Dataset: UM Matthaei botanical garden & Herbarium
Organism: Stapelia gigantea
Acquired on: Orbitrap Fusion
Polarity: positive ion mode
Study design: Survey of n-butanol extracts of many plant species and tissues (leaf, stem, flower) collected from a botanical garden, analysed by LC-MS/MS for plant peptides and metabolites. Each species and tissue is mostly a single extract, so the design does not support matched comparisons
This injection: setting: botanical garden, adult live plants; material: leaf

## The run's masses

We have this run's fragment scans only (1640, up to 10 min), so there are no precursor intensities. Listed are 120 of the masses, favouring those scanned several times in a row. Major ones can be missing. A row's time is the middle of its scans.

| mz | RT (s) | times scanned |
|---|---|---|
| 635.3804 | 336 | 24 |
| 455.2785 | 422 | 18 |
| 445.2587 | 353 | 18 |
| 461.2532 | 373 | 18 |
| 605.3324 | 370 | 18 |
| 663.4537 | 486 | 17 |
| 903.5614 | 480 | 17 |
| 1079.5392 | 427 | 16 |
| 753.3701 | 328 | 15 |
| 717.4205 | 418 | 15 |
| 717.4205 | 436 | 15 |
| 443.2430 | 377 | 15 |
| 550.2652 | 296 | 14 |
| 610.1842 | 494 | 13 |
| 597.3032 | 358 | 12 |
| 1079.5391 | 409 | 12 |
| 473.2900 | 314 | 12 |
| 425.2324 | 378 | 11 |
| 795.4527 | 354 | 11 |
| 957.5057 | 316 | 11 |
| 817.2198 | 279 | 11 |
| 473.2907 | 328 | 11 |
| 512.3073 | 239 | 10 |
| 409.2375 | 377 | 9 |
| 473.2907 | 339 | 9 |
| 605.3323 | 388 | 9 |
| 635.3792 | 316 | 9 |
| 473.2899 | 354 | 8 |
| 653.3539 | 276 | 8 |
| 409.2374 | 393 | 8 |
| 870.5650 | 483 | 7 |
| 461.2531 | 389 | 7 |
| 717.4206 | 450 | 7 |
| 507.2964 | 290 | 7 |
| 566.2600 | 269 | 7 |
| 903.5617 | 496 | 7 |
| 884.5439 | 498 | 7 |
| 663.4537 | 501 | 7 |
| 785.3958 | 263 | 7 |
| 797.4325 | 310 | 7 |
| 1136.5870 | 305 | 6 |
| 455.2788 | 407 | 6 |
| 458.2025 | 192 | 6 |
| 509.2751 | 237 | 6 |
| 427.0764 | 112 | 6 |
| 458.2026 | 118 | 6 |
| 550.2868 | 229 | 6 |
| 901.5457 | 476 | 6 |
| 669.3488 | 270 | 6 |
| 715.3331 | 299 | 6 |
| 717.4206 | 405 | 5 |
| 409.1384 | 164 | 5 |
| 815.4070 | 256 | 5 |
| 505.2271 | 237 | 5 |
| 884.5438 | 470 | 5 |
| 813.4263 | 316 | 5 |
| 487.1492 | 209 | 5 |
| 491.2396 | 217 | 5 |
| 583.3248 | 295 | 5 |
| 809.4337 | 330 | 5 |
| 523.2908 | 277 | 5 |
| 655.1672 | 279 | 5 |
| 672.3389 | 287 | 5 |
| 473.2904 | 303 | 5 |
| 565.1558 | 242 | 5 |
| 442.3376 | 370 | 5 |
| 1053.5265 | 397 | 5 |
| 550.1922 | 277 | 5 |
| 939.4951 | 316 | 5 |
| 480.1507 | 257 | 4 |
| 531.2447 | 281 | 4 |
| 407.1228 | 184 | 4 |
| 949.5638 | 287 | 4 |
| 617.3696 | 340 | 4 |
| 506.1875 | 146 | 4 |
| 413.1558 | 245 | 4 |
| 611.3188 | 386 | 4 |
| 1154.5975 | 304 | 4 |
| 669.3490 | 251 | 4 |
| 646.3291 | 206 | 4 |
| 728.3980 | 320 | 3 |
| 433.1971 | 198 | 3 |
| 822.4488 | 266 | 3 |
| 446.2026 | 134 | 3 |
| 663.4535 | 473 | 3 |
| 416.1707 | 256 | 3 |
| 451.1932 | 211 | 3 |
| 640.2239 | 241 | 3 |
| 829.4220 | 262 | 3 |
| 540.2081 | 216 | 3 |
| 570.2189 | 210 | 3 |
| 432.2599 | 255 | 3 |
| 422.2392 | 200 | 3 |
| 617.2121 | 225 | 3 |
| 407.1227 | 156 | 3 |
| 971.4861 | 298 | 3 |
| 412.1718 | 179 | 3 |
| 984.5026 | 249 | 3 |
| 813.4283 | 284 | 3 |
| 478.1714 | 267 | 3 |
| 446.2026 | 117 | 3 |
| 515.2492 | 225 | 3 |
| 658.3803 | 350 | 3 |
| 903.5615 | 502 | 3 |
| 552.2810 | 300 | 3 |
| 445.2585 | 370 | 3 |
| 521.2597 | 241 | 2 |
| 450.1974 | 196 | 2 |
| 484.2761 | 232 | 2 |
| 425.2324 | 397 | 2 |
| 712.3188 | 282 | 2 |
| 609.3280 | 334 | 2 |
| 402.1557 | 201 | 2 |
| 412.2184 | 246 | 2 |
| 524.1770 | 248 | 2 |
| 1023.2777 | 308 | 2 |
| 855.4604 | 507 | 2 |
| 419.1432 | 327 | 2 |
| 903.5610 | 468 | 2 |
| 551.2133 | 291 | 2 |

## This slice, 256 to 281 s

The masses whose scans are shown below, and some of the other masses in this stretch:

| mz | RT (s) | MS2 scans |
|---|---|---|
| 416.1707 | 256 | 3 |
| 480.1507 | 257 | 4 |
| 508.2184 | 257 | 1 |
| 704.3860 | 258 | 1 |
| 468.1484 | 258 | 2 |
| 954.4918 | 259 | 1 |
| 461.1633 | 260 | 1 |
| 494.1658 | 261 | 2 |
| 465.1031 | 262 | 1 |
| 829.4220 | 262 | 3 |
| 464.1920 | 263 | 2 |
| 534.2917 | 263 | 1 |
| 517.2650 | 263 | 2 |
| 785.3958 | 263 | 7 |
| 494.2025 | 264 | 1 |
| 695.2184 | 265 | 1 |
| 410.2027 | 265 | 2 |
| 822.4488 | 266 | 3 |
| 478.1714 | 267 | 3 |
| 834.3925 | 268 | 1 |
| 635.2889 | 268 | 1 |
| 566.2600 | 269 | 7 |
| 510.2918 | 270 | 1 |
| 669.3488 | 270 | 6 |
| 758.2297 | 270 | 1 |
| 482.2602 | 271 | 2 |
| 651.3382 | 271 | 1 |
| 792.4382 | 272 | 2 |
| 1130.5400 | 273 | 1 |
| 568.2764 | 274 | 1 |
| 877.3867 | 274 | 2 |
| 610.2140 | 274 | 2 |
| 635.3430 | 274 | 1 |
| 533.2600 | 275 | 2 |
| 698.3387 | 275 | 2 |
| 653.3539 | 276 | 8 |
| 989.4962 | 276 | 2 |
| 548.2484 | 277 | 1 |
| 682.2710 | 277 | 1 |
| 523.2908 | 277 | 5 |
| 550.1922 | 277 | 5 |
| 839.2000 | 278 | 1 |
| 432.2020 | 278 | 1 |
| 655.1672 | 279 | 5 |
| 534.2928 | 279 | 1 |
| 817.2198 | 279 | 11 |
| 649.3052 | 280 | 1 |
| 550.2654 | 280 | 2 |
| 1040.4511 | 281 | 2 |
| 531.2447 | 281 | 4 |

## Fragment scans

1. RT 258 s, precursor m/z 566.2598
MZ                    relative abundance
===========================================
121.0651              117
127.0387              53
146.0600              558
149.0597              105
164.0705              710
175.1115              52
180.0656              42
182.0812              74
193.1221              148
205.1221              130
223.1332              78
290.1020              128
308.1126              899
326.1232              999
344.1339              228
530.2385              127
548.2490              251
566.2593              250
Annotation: Tentative composition C28H40NO11+. Confidence 0.78.
Annotated peaks: 121.0651: C8H9O+ | 127.0387: C6H7O3+ | 146.0600: C9H8NO+ | 149.0597: C9H9O2+ | 164.0705: C9H10NO2+ | 175.1115: C12H15O+ | 180.0656: C9H10NO3+ | 182.0812: C9H12NO3+ | 193.1221: C12H17O2+ | 205.1221: C13H17O2+ | 223.1332: C13H19O3+ | 290.1020: C15H16NO5+ | 308.1126: C15H18NO6+ | 326.1232: C15H20NO7+ | 344.1339: C15H22NO8+ | 530.2385: C28H36NO9+ (2 H2O lost) | 548.2490: C28H38NO10+ (H2O lost) | 566.2593: precursor

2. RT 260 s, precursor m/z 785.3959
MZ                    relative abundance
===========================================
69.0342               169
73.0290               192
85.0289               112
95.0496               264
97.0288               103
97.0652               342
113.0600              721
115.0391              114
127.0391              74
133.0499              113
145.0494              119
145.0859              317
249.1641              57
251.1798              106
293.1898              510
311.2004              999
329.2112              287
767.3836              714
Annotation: Likely formula C39H60O16 ([M+H]+, ion C39H61O16+). Confidence 0.97.
Annotated peaks: 69.0342: C4H5O+ | 73.0290: C3H5O2+ | 85.0289: C4H5O2+ | 95.0496: C6H7O+ | 97.0288: C5H5O2+ | 97.0652: C6H9O+ | 113.0600: C6H9O2+ | 115.0391: C5H7O3+ | 127.0391: C6H7O3+ | 133.0499: C5H9O4+ | 145.0494: C6H9O4+ | 145.0859: C7H13O3+ | 249.1641: C19H21+ | 251.1798: C19H23+ | 293.1898: C21H25O+ | 311.2004: C21H27O2+ | 329.2112: C21H29O3+ | 767.3836: C39H59O15+ (H2O lost)

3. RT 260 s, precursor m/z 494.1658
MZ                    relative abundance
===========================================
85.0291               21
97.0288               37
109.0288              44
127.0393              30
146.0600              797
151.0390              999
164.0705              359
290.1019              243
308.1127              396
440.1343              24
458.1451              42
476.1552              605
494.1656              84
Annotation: Likely formula C23H27NO11 ([M+H]+, ion C23H28NO11+). Confidence 0.86.
Annotated peaks: 109.0288: C6H5O2+ | 146.0600: C9H8NO+ | 151.0390: C8H7O3+ | 164.0705: C9H10NO2+ | 290.1019: C15H16NO5+ | 308.1127: C15H18NO6+ (C8H10O5 lost) | 458.1451: C23H24NO9+ (2 H2O lost) | 476.1552: C23H26NO10+ (H2O lost) | 494.1656: precursor

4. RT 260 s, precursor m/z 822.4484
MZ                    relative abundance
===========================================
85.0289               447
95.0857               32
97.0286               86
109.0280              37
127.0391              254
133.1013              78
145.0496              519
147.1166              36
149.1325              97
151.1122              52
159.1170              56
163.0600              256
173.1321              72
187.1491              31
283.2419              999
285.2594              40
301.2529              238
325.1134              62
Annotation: Likely formula C39H64O17 ([M+NH4]+, ion C39H68NO17+). Confidence 0.99.
Annotated peaks: 85.0289: C4H5O2+ | 97.0286: C5H5O2+ | 127.0391: C6H7O3+ | 133.1013: C10H13+ | 145.0496: C6H9O4+ | 149.1325: C11H17+ | 151.1122: C10H15O+ | 159.1170: C12H15+ | 163.0600: C6H11O5+ | 173.1321: C13H17+ | 283.2419: C21H31+ | 301.2529: C21H33O+ | 325.1134: C12H21O10+

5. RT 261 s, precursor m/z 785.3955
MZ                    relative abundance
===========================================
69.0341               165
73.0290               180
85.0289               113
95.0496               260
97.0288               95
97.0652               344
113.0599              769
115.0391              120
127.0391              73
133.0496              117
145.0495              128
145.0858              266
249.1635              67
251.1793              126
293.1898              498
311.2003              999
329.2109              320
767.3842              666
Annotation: Likely formula C39H60O16 ([M+H]+, ion C39H61O16+). Confidence 0.97. Likely class: Steroids and steroid derivatives.
Annotated peaks: 69.0341: C4H5O+ | 73.0290: C3H5O2+ | 85.0289: C4H5O2+ | 95.0496: C6H7O+ | 97.0288: C5H5O2+ | 97.0652: C6H9O+ | 113.0599: C6H9O2+ | 115.0391: C5H7O3+ | 127.0391: C6H7O3+ | 133.0496: C5H9O4+ | 145.0495: C6H9O4+ | 145.0858: C7H13O3+ | 249.1635: C19H21+ | 251.1793: C19H23+ | 293.1898: C21H25O+ | 311.2003: C21H27O2+ | 329.2109: C21H29O3+ | 767.3842: C39H59O15+ (H2O lost)

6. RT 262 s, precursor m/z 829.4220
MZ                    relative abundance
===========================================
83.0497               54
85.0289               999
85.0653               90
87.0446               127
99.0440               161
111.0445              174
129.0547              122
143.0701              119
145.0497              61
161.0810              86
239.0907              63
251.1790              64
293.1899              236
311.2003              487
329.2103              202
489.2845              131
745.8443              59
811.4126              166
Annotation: Likely formula C41H64O17 ([M+H]+, ion C41H65O17+). Confidence 0.87.
Annotated peaks: 83.0497: C5H7O+ | 85.0289: C4H5O2+ | 85.0653: C5H9O+ | 87.0446: C4H7O2+ | 99.0440: C5H7O2+ | 111.0445: C6H7O2+ | 129.0547: C6H9O3+ | 143.0701: C7H11O3+ | 145.0497: C6H9O4+ | 161.0810: C7H13O4+ | 239.0907: C12H15O5+ | 251.1790: C19H23+ | 293.1899: C21H25O+ | 311.2003: C21H27O2+ | 329.2103: C21H29O3+ | 489.2845: C28H41O7+ | 811.4126: C41H63O16+ (H2O lost)

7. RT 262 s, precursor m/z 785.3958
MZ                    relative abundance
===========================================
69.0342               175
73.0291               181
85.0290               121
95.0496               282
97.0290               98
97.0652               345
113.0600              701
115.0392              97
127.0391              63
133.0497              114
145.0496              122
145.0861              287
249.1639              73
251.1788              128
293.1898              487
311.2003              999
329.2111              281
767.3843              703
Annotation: Likely formula C39H60O16 ([M+H]+, ion C39H61O16+). Confidence 0.97. Likely class: Steroids and steroid derivatives.
Annotated peaks: 69.0342: C4H5O+ | 73.0291: C3H5O2+ | 85.0290: C4H5O2+ | 95.0496: C6H7O+ | 97.0290: C5H5O2+ | 97.0652: C6H9O+ | 113.0600: C6H9O2+ | 115.0392: C5H7O3+ | 127.0391: C6H7O3+ | 133.0497: C5H9O4+ | 145.0496: C6H9O4+ | 145.0861: C7H13O3+ | 249.1639: C19H21+ | 251.1788: C19H23+ | 293.1898: C21H25O+ | 311.2003: C21H27O2+ | 329.2111: C21H29O3+ | 767.3843: C39H59O15+ (H2O lost)

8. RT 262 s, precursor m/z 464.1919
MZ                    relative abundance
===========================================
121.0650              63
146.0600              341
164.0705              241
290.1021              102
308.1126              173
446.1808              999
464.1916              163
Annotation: Ion C23H30NO9+; neutral C23H29NO9, RDBE 10; structure open.
Annotated peaks: 121.0650: C8H9O+ | 146.0600: C9H8NO+ | 164.0705: C9H10NO2+ | 290.1021: C15H16NO5+ (C8H14O4 lost) | 308.1126: C15H18NO6+ (C8H12O3 lost) | 446.1808: C23H28NO8+ (H2O lost) | 464.1916: precursor

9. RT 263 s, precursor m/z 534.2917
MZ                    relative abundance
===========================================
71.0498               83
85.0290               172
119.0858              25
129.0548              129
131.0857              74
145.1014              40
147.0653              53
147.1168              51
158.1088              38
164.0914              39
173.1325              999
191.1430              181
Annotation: Ranked ion formulas (unconfirmed): C25H44NO11+ 0.83. The first would be C25H40O11 as [M+NH4]+. Assuming C25H44NO11+: assigned ions: 191.1430 C13H19O+, 173.1325 C13H17+, 147.1168 C11H15+, 147.0653 C6H11O4+, 131.0857 C10H11+, 129.0548 C6H9O3+, 85.0290 C4H5O2+, 71.0498 C4H7O+.

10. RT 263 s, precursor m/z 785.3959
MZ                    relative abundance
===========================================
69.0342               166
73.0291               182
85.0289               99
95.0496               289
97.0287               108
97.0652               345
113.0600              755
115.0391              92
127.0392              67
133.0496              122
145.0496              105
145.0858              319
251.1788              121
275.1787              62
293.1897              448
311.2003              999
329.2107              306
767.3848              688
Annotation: Likely formula C39H60O16 ([M+H]+, ion C39H61O16+). Confidence 0.97.
Annotated peaks: 69.0342: C4H5O+ | 73.0291: C3H5O2+ | 85.0289: C4H5O2+ | 95.0496: C6H7O+ | 97.0287: C5H5O2+ | 97.0652: C6H9O+ | 113.0600: C6H9O2+ | 115.0391: C5H7O3+ | 127.0392: C6H7O3+ | 133.0496: C5H9O4+ | 145.0496: C6H9O4+ | 145.0858: C7H13O3+ | 251.1788: C19H23+ | 275.1787: C21H23+ | 293.1897: C21H25O+ | 311.2003: C21H27O2+ | 329.2107: C21H29O3+ | 767.3848: C39H59O15+ (H2O lost)

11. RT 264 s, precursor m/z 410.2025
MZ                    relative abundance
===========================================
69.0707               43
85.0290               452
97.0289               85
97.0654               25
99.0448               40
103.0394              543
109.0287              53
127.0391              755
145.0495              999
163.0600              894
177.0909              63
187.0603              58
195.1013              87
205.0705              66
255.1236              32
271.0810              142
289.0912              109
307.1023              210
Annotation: Likely formula C17H28O10 ([M+NH4]+, ion C17H32NO10+). Confidence 0.99. Likely class: Saccharolipids.
Structure candidates for C17H28O10 [M+NH4]+, most likely first: C=C(C)CCOC1OC(COC(=O)CC(C)(O)CC(=O)O)C(O)C(O)C1O (in silico): 0.17 | none of these: 0.83
Annotated peaks: 69.0707: C5H9+ | 85.0290: C4H5O2+ | 97.0289: C5H5O2+ | 103.0394: C4H7O3+ | 109.0287: C6H5O2+ | 127.0391: C6H7O3+ | 145.0495: C6H9O4+ | 163.0600: C6H11O5+ | 177.0909: C11H13O2+ | 187.0603: C8H11O5+ | 195.1013: C11H15O3+ | 205.0705: C8H13O6+ | 307.1023: C12H19O9+ (C5H13NO lost)

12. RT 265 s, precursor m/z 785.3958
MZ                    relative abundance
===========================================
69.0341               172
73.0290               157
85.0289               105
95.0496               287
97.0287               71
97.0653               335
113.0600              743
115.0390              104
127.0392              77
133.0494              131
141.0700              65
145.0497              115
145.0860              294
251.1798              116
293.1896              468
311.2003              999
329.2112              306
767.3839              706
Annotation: Likely formula C39H60O16 ([M+H]+, ion C39H61O16+). Confidence 0.97.
Annotated peaks: 69.0341: C4H5O+ | 73.0290: C3H5O2+ | 85.0289: C4H5O2+ | 95.0496: C6H7O+ | 97.0287: C5H5O2+ | 97.0653: C6H9O+ | 113.0600: C6H9O2+ | 115.0390: C5H7O3+ | 127.0392: C6H7O3+ | 133.0494: C5H9O4+ | 141.0700: C11H9+ | 145.0497: C6H9O4+ | 145.0860: C7H13O3+ | 251.1798: C19H23+ | 293.1896: C21H25O+ | 311.2003: C21H27O2+ | 329.2112: C21H29O3+ | 767.3839: C39H59O15+ (H2O lost)

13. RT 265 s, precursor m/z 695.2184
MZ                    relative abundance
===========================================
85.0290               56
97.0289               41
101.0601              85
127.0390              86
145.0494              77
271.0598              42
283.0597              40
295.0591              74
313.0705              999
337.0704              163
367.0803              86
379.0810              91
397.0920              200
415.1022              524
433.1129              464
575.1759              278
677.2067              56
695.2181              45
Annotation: Likely formula C32H38O17 ([M+H]+, ion C32H39O17+). Confidence 0.92.
Annotated peaks: 85.0290: C4H5O2+ | 97.0289: C5H5O2+ | 101.0601: C5H9O2+ | 127.0390: C6H7O3+ | 145.0494: C6H9O4+ | 271.0598: C15H11O5+ | 283.0597: C16H11O5+ | 295.0591: C17H11O5+ | 313.0705: C17H13O6+ | 337.0704: C19H13O6+ | 367.0803: C20H15O7+ | 379.0810: C21H15O7+ | 397.0920: C21H17O8+ | 415.1022: C21H19O9+ | 433.1129: C21H21O10+ | 575.1759: C28H31O13+ (C4H8O4 lost) | 677.2067: C32H37O16+ (H2O lost) | 695.2181: precursor

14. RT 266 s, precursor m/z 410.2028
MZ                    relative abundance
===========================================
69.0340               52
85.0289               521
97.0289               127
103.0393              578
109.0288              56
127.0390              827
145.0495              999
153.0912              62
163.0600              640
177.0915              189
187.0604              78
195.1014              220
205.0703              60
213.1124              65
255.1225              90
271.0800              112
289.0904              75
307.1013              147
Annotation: Likely formula C17H28O10 ([M+NH4]+, ion C17H32NO10+). Confidence 0.99.
Structure candidates for C17H28O10 [M+NH4]+, most likely first: C=C(C)CCOC1OC(COC(=O)CC(C)(O)CC(=O)O)C(O)C(O)C1O (in silico): 0.17 | none of these: 0.83
Annotated peaks: 69.0340: C4H5O+ | 85.0289: C4H5O2+ | 97.0289: C5H5O2+ | 103.0393: C4H7O3+ | 109.0288: C6H5O2+ | 127.0390: C6H7O3+ | 145.0495: C6H9O4+ | 153.0912: C9H13O2+ | 163.0600: C6H11O5+ | 177.0915: C11H13O2+ | 187.0604: C8H11O5+ | 195.1014: C11H15O3+ | 205.0703: C8H13O6+ | 213.1124: C11H17O4+ (C6H15NO6 lost) | 307.1013: C12H19O9+ (C5H13NO lost)

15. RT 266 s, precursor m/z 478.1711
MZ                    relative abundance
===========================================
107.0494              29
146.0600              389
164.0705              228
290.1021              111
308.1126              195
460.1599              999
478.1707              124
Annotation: Tentative composition C23H28NO10+. Confidence 0.66.
Annotated peaks: 146.0600: C9H8NO+ | 164.0705: C9H10NO2+ | 290.1021: C15H16NO5+ (C8H12O5 lost) | 308.1126: C15H18NO6+ (C8H10O4 lost) | 460.1599: C23H26NO9+ (H2O lost) | 478.1707: precursor

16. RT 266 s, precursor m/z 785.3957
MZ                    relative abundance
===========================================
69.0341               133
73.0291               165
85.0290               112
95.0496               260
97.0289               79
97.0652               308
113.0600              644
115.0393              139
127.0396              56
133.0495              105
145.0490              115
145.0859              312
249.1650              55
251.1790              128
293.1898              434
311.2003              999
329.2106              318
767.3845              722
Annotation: Likely formula C39H60O16 ([M+H]+, ion C39H61O16+). Confidence 0.97.
Annotated peaks: 69.0341: C4H5O+ | 73.0291: C3H5O2+ | 85.0290: C4H5O2+ | 95.0496: C6H7O+ | 97.0289: C5H5O2+ | 97.0652: C6H9O+ | 113.0600: C6H9O2+ | 115.0393: C5H7O3+ | 127.0396: C6H7O3+ | 133.0495: C5H9O4+ | 145.0490: C6H9O4+ | 145.0859: C7H13O3+ | 249.1650: C19H21+ | 251.1790: C19H23+ | 293.1898: C21H25O+ | 311.2003: C21H27O2+ | 329.2106: C21H29O3+ | 767.3845: C39H59O15+ (H2O lost)

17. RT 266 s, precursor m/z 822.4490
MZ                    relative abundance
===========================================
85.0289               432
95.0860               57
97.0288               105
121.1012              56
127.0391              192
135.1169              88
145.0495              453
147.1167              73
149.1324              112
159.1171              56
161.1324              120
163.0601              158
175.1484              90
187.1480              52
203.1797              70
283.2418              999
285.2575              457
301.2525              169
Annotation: Likely formula C39H64O17 ([M+NH4]+, ion C39H68NO17+). Confidence 0.99.
Annotated peaks: 85.0289: C4H5O2+ | 95.0860: C7H11+ | 97.0288: C5H5O2+ | 121.1012: C9H13+ | 127.0391: C6H7O3+ | 135.1169: C10H15+ | 145.0495: C6H9O4+ | 147.1167: C11H15+ | 149.1324: C11H17+ | 159.1171: C12H15+ | 161.1324: C12H17+ | 163.0601: C6H11O5+ | 175.1484: C13H19+ | 187.1480: C14H19+ | 203.1797: C15H23+ | 283.2418: C21H31+ | 285.2575: C21H33+ | 301.2525: C21H33O+

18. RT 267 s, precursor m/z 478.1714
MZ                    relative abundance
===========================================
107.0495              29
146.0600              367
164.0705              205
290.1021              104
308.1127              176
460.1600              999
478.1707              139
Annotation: Tentative composition C23H28NO10+. Confidence 0.66.
Annotated peaks: 146.0600: C9H8NO+ | 164.0705: C9H10NO2+ | 290.1021: C15H16NO5+ (C8H12O5 lost) | 308.1127: C15H18NO6+ (C8H10O4 lost) | 460.1600: C23H26NO9+ (H2O lost) | 478.1707: precursor

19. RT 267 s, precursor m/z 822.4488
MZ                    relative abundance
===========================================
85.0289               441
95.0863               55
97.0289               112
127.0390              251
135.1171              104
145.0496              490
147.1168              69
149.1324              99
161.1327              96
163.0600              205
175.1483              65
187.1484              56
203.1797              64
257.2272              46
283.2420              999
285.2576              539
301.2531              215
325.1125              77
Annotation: Likely formula C39H64O17 ([M+NH4]+, ion C39H68NO17+). Confidence 1.00.
Annotated peaks: 85.0289: C4H5O2+ | 95.0863: C7H11+ | 97.0289: C5H5O2+ | 127.0390: C6H7O3+ | 135.1171: C10H15+ | 145.0496: C6H9O4+ | 147.1168: C11H15+ | 149.1324: C11H17+ | 161.1327: C12H17+ | 163.0600: C6H11O5+ | 175.1483: C13H19+ | 187.1484: C14H19+ | 203.1797: C15H23+ | 257.2272: C19H29+ | 283.2420: C21H31+ | 285.2576: C21H33+ | 301.2531: C21H33O+ | 325.1125: C12H21O10+

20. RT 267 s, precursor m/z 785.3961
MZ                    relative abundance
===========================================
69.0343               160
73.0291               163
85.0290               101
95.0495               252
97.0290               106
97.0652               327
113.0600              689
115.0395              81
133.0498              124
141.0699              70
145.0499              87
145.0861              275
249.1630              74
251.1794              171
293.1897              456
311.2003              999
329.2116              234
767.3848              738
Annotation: Likely formula C39H60O16 ([M+H]+, ion C39H61O16+). Confidence 0.96.
Annotated peaks: 69.0343: C4H5O+ | 73.0291: C3H5O2+ | 85.0290: C4H5O2+ | 95.0495: C6H7O+ | 97.0290: C5H5O2+ | 97.0652: C6H9O+ | 113.0600: C6H9O2+ | 115.0395: C5H7O3+ | 133.0498: C5H9O4+ | 141.0699: C11H9+ | 145.0499: C6H9O4+ | 145.0861: C7H13O3+ | 249.1630: C19H21+ | 251.1794: C19H23+ | 293.1897: C21H25O+ | 311.2003: C21H27O2+ | 329.2116: C21H29O3+ | 767.3848: C39H59O15+ (H2O lost)

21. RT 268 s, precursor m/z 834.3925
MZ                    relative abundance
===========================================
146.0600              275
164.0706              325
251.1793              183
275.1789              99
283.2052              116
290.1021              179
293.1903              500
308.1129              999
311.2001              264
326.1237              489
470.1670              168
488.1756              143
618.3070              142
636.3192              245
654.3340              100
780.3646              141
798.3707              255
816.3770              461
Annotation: Mass differences fit 2 H2O to 798.3707, 3 H2O to 780.3646.

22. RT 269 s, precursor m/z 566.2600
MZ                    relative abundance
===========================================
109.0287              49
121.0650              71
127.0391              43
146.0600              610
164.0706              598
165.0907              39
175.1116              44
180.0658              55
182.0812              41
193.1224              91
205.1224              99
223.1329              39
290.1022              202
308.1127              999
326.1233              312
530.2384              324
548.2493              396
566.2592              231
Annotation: Tentative composition C28H40NO11+. Confidence 0.78.
Annotated peaks: 109.0287: C6H5O2+ | 121.0650: C8H9O+ | 127.0391: C6H7O3+ | 146.0600: C9H8NO+ | 164.0706: C9H10NO2+ | 175.1116: C12H15O+ | 180.0658: C9H10NO3+ | 182.0812: C9H12NO3+ | 193.1224: C12H17O2+ | 205.1224: C13H17O2+ | 290.1022: C15H16NO5+ | 308.1127: C15H18NO6+ | 326.1233: C15H20NO7+ | 530.2384: C28H36NO9+ (2 H2O lost) | 548.2493: C28H38NO10+ (H2O lost) | 566.2592: precursor

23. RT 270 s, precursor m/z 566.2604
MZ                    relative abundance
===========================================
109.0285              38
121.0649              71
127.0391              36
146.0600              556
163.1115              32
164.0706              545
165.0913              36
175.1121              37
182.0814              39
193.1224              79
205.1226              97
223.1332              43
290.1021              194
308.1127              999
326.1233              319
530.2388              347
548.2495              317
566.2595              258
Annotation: Tentative composition C28H40NO11+. Confidence 0.78.
Annotated peaks: 121.0649: C8H9O+ | 146.0600: C9H8NO+ | 164.0706: C9H10NO2+ | 193.1224: C12H17O2+ | 205.1226: C13H17O2+ | 223.1332: C13H19O3+ | 290.1021: C15H16NO5+ | 308.1127: C15H18NO6+ | 326.1233: C15H20NO7+ | 530.2388: C28H36NO9+ (2 H2O lost) | 548.2495: C28H38NO10+ (H2O lost) | 566.2595: precursor

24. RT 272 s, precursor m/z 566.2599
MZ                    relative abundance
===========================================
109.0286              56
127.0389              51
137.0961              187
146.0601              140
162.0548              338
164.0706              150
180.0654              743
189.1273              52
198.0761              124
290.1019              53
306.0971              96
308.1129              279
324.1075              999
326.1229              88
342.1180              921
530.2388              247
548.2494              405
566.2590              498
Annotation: Tentative composition C28H40NO11+. Confidence 0.51.
Annotated peaks: 109.0286: C6H5O2+ | 127.0389: C6H7O3+ | 137.0961: C9H13O+ | 146.0601: C9H8NO+ | 162.0548: C9H8NO2+ | 164.0706: C9H10NO2+ | 180.0654: C9H10NO3+ | 189.1273: C13H17O+ | 198.0761: C9H12NO4+ | 290.1019: C15H16NO5+ | 306.0971: C15H16NO6+ | 308.1129: C15H18NO6+ | 324.1075: C15H18NO7+ | 326.1229: C15H20NO7+ | 342.1180: C15H20NO8+ | 530.2388: C28H36NO9+ (2 H2O lost) | 548.2494: C28H38NO10+ (H2O lost) | 566.2590: precursor

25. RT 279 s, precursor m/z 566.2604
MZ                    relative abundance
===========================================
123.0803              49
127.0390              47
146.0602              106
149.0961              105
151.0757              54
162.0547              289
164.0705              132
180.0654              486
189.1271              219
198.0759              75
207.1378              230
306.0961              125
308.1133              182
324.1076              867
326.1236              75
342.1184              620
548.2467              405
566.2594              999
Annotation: Tentative composition C28H40NO11+. Confidence 0.51.
Annotated peaks: 123.0803: C8H11O+ | 127.0390: C6H7O3+ | 146.0602: C9H8NO+ | 149.0961: C10H13O+ | 151.0757: C9H11O2+ | 162.0547: C9H8NO2+ | 164.0705: C9H10NO2+ | 180.0654: C9H10NO3+ | 189.1271: C13H17O+ | 198.0759: C9H12NO4+ | 207.1378: C13H19O2+ | 306.0961: C15H16NO6+ | 308.1133: C15H18NO6+ | 324.1076: C15H18NO7+ | 326.1236: C15H20NO7+ | 342.1184: C15H20NO8+ | 548.2467: C28H38NO10+ (H2O lost) | 566.2594: precursor

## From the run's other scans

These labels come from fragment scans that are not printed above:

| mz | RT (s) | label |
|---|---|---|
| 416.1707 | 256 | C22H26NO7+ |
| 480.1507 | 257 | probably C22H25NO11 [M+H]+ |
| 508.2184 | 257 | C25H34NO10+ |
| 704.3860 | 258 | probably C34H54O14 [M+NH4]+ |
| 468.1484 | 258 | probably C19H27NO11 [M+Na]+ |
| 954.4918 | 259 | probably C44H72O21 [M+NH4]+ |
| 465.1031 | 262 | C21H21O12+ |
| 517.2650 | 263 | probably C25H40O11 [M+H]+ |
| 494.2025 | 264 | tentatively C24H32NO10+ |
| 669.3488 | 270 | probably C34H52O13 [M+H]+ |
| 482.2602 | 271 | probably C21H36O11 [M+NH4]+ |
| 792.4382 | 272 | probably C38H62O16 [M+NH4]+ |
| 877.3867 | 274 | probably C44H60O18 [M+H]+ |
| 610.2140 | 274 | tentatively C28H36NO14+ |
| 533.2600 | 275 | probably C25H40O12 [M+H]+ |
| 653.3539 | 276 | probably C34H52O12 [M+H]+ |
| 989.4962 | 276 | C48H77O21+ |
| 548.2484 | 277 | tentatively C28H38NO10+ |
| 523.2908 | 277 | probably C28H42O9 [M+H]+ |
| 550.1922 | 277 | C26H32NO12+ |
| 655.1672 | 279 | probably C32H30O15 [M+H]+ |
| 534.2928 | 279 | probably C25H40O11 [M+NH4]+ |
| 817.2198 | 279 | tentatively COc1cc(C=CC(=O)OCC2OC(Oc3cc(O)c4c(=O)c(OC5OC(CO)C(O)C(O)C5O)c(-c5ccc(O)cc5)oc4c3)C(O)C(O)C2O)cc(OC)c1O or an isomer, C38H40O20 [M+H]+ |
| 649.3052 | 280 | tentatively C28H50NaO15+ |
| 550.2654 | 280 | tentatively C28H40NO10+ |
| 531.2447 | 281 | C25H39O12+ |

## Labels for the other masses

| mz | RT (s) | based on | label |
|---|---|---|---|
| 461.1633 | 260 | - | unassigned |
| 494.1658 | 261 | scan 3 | probably C23H27NO11 [M+H]+ |
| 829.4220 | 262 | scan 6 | probably C41H64O17 [M+H]+ |
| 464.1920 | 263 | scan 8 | C23H30NO9+ |
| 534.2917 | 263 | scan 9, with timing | probably [M+NH4]+ of the molecule that gives 517.2650 (C25H40O11) |
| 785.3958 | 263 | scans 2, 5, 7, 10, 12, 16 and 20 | probably C39H60O16 [M+H]+ |
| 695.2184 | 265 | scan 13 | probably C32H38O17 [M+H]+ |
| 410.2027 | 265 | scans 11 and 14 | probably C17H28O10 [M+NH4]+ |
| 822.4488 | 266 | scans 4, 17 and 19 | probably C39H64O17 [M+NH4]+ |
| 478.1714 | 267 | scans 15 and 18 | tentatively C23H28NO10+ |
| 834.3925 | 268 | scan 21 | unassigned |
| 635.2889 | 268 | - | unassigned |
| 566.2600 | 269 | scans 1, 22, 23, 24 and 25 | tentatively C28H40NO11+ |
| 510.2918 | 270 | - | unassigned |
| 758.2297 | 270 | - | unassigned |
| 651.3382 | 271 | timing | probably [M+H-H2O]+ of the molecule that gives 669.3488 (C34H52O13) |
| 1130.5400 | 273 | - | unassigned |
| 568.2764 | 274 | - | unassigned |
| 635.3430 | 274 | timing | probably [M+H-H2O]+ of the molecule that gives 653.3539 (C34H52O12) |
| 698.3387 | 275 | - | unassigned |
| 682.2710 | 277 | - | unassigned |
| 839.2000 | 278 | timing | probably [M+Na]+ of the molecule that gives 817.2198 (C38H40O20) |
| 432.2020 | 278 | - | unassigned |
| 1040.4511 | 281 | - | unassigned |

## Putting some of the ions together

- At 263 s, 2 masses probably come from one molecule, C25H40O11: 517.2650 [M+H]+ and 534.2917 [M+NH4]+.
- At 270 s, 2 masses probably come from one molecule, C34H52O13: 669.3488 [M+H]+ and 651.3382 [M+H-H2O]+.
- At 276 s, 2 masses probably come from one molecule, C34H52O12: 653.3539 [M+H]+ and 635.3430 [M+H-H2O]+.
- At 279 s, 2 masses probably come from one molecule, tentatively COc1cc(C=CC(=O)OCC2OC(Oc3cc(O)c4c(=O)c(OC5OC(CO)C(O)C(O)C5O)c(-c5ccc(O)cc5)oc4c3)C(O)C(O)C2O)cc(OC)c1O or an isomer (C38H40O20): 817.2198 [M+H]+ and 839.2000 [M+Na]+.